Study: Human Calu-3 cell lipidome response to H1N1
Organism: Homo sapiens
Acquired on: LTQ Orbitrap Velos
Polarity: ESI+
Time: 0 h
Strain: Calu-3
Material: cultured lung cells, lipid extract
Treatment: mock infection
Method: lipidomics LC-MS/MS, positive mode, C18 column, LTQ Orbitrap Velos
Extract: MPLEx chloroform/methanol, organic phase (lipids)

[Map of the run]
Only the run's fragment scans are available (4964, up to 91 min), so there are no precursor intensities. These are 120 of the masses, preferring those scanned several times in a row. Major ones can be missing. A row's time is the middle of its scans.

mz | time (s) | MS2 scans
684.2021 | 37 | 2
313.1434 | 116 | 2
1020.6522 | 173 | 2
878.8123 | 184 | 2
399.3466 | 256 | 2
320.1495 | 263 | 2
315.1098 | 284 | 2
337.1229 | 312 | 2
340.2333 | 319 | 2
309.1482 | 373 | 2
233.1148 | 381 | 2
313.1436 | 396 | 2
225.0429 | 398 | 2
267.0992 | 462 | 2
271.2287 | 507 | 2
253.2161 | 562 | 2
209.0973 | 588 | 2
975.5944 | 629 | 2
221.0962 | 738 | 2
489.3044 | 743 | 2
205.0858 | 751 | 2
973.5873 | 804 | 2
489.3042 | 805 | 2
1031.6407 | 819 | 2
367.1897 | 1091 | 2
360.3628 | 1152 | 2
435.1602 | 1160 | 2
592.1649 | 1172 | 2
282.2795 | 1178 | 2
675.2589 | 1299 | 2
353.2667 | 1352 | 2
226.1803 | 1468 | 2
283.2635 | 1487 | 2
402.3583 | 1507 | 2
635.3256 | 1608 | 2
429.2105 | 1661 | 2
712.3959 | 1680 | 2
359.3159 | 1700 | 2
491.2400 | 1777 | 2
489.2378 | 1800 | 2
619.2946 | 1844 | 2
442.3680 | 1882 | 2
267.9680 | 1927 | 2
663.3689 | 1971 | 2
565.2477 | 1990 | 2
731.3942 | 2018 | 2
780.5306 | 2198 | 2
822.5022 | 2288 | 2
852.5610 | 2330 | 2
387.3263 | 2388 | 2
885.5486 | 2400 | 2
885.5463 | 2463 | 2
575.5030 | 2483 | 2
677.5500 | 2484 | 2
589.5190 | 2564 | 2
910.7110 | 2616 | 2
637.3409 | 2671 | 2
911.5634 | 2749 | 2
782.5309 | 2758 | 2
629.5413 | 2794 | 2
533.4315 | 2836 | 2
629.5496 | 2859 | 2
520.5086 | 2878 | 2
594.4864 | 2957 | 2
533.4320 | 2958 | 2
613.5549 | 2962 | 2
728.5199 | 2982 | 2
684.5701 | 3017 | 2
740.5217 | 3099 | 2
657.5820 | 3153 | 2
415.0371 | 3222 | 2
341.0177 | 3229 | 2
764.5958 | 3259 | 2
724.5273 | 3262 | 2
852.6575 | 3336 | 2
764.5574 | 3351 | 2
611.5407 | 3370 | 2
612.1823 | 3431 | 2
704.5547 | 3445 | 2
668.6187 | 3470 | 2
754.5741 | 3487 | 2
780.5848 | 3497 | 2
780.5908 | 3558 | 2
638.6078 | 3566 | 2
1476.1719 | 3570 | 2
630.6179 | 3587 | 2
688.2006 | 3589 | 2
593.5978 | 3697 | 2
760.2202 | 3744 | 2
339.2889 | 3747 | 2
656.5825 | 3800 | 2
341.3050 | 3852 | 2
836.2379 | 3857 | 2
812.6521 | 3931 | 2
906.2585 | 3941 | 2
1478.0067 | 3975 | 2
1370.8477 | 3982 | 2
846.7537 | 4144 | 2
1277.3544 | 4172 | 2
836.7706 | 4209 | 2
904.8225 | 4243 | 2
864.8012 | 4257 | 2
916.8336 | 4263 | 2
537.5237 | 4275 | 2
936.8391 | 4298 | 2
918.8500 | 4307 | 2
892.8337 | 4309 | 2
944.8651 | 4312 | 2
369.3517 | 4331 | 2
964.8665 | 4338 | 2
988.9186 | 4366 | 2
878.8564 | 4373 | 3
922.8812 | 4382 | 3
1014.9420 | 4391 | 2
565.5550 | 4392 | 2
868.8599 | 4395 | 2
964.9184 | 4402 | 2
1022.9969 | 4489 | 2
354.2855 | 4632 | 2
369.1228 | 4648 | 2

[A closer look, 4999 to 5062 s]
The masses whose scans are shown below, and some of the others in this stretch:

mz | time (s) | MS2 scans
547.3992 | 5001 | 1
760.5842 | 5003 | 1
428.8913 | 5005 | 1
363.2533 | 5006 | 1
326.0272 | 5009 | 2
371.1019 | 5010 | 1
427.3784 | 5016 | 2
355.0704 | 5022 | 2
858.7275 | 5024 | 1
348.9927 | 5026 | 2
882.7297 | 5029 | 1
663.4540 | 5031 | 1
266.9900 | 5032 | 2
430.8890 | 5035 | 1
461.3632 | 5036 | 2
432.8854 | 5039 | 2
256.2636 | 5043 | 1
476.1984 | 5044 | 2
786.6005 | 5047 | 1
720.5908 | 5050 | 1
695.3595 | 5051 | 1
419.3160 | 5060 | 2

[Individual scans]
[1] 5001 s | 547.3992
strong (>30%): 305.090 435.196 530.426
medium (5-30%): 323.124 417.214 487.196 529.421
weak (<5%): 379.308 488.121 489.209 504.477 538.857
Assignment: Composition C33H55O6+; not identified further. This scan alone may not settle the call. Much of the strong signal is not assigned to this ion.

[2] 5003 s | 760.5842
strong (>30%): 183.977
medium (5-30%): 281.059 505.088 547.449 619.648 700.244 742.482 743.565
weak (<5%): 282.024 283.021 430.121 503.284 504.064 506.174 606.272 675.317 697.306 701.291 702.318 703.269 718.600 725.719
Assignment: Tentative composition C42H83NO8P+. Likely class: Glycerophospholipids.
Peaks:
  547.449 C31H64O5P+

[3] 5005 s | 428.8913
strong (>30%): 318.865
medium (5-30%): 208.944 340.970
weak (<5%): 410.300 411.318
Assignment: Composition C9H16Cl6O4P+; not identified further. This scan alone may not settle the call.

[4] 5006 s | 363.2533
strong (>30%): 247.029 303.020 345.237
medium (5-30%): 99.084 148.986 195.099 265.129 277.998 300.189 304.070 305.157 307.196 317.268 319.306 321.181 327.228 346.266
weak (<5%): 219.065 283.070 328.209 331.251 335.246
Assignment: Tentative composition C22H35O4+. Much of the strong signal is not assigned to this ion.

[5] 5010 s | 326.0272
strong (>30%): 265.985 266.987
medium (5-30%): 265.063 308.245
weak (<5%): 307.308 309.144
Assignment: Reads as inorganic or metal-containing ion. This scan alone may not settle the call.

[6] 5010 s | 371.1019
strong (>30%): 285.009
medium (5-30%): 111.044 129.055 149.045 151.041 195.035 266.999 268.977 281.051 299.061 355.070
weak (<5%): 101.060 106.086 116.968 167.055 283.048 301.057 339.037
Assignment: By mass alone: 129.055 C6H9O3+, 111.044 C6H7O2+.

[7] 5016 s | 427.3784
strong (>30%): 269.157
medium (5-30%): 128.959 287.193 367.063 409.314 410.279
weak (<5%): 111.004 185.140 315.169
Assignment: Composition C26H51O4+; not identified further. This scan alone may not settle the call. Much of the strong signal is not assigned to this ion.

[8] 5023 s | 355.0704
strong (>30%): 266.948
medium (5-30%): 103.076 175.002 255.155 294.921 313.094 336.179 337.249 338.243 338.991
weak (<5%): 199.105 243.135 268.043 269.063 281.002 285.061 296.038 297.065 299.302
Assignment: Reads as siloxane background ion. This scan alone may not settle the call.

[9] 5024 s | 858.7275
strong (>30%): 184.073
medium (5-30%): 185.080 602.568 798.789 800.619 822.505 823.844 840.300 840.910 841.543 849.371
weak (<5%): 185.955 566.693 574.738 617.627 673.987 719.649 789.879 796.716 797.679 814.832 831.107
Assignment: [M+H]+ of PC O-42:1, C50H100NO7P (rule-based lipid annotation). Only the total of carbons and double bonds is known.
Peaks:
  184.073 C5H15NO4P+

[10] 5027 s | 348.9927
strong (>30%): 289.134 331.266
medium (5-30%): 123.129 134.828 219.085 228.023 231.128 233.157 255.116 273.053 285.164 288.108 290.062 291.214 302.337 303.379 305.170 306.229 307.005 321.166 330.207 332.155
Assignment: Reads as inorganic or metal-containing ion. This scan alone may not settle the call.

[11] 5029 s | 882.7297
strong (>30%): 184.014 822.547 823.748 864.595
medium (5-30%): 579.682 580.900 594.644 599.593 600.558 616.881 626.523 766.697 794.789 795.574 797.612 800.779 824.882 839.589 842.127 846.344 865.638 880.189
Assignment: Tentative composition C52H101NO7P+. This ion alone may not settle the call.

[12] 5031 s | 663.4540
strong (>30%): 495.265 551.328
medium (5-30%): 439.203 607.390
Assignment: [M+H]+ of C42H63O4P, probably Tris(2,4-di-tert-butylphenyl)phosphate, CC(C)(C)c1ccc(OP(=O)(Oc2ccc(C(C)(C)C)cc2C(C)(C)C)Oc2ccc(C(C)(C)C)cc2C(C)(C)C)c(C(C)(C)C)c1. Likely class: Organic phosphoric acids and derivatives.
Peaks:
  607.390 C38H56O4P+
  551.328 C34H48O4P+
  495.265 C30H40O4P+
  439.203 C26H32O4P+
Possible structures for C42H63O4P [M+H]+ (probability):
  Tris(2,4-di-tert-butylphenyl)phosphate, CC(C)(C)c1ccc(OP(=O)(Oc2ccc(C(C)(C)C)cc2C(C)(C)C)Oc2ccc(C(C)(C)C)cc2C(C)(C)C)c(C(C)(C)C)c1 (0.80)
  tris(3,5-ditert-butylphenyl) phosphate, CC(C)(C)c1cc(OP(=O)(Oc2cc(C(C)(C)C)cc(C(C)(C)C)c2)Oc2cc(C(C)(C)C)cc(C(C)(C)C)c2)cc(C(C)(C)C)c1 (0.04)
  something else (0.16)

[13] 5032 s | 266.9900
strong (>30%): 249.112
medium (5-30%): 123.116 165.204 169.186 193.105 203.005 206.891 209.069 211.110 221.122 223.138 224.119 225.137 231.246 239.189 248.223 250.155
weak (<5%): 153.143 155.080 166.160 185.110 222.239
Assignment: Reads as inorganic or metal-containing ion. This scan alone may not settle the call.

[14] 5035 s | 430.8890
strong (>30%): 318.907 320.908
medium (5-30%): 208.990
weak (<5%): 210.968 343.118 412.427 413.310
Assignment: Ranked ion formulas (unconfirmed): C8H9BrNaO12S+ 0.75. If right, neutral C8H9BrO12S, [M+Na]+.

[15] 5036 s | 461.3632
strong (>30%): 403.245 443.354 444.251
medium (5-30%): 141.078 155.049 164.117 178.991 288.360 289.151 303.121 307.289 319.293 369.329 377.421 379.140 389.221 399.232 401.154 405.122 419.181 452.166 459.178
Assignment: Tentative composition C29H49O4+.

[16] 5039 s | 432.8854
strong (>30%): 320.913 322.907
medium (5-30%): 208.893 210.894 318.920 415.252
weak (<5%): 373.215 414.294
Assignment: Reads as inorganic or metal-containing ion. This scan alone may not settle the call.

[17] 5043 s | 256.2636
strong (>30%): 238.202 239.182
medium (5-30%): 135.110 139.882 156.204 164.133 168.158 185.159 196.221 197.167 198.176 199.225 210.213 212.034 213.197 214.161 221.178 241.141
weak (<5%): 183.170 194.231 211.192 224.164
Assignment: Tentative composition C16H34NO+. Much of the strong signal is not assigned to this ion.

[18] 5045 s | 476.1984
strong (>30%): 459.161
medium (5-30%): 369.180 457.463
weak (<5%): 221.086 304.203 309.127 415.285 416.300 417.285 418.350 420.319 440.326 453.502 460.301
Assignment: Reads as siloxane background ion. This scan alone may not settle the call.

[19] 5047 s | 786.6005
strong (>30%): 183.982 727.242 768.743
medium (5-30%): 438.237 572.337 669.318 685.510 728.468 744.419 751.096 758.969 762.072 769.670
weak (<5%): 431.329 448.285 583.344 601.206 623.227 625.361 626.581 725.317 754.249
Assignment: Tentative composition C44H85NO8P+.

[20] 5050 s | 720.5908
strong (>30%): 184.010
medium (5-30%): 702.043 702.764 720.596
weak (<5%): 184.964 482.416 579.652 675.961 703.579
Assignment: Tentative composition C40H83NO7P+. This scan alone may not settle the call. Much of the strong signal is not assigned to this ion.

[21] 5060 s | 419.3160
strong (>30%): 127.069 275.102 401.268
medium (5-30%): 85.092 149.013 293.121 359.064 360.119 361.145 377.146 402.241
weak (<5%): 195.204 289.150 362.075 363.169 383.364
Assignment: Tentative composition C26H43O4+. This scan alone may not settle the call. Much of the strong signal is not assigned to this ion.

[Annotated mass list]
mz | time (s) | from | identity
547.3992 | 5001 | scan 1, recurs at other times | probably C33H55O6+ (the spectrum may be mixed) (perhaps background, or a peak's tail)
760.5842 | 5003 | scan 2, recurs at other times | tentatively C42H83NO8P+ (perhaps background, or a peak's tail)
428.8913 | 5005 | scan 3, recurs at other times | probably C9H16Cl6O4P+ (perhaps background, or a peak's tail)
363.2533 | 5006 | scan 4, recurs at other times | tentatively C22H35O4+ (the spectrum may be mixed) (perhaps background, or a peak's tail)
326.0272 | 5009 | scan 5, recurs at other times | probably an inorganic or metal-containing ion (perhaps background, or a peak's tail)
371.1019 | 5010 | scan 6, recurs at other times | unknown (perhaps background, or a peak's tail)
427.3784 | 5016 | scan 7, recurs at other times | probably C26H51O4+ (the spectrum may be mixed) (perhaps background, or a peak's tail)
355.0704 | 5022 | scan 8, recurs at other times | probably a siloxane background ion (perhaps background, or a peak's tail)
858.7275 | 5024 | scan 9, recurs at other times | PC O-42:1, C50H100NO7P [M+H]+ (perhaps background, or a peak's tail)
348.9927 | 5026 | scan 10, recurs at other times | probably an inorganic or metal-containing ion (perhaps background, or a peak's tail)
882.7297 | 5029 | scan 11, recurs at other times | tentatively C52H101NO7P+ (perhaps background, or a peak's tail)
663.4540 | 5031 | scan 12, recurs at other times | likely Tris(2,4-di-tert-butylphenyl)phosphate, C42H63O4P [M+H]+, usually a lab contaminant (perhaps background, or a peak's tail)
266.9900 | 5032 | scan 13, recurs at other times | probably an inorganic or metal-containing ion (perhaps background, or a peak's tail)
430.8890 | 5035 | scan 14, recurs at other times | unknown (perhaps background, or a peak's tail)
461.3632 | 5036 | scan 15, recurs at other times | tentatively C29H49O4+ (perhaps background, or a peak's tail)
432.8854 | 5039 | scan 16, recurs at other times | probably an inorganic or metal-containing ion (perhaps background, or a peak's tail)
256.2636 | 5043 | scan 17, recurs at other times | tentatively C16H34NO+ (the spectrum may be mixed) (perhaps background, or a peak's tail)
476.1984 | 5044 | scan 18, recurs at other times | probably a siloxane background ion (perhaps background, or a peak's tail)
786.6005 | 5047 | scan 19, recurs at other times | tentatively C44H85NO8P+ (perhaps background, or a peak's tail)
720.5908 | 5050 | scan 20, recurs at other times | tentatively C40H83NO7P+ (the spectrum may be mixed) (perhaps background, or a peak's tail)
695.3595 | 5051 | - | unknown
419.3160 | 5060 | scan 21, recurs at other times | tentatively C26H43O4+ (the spectrum may be mixed) (perhaps background, or a peak's tail)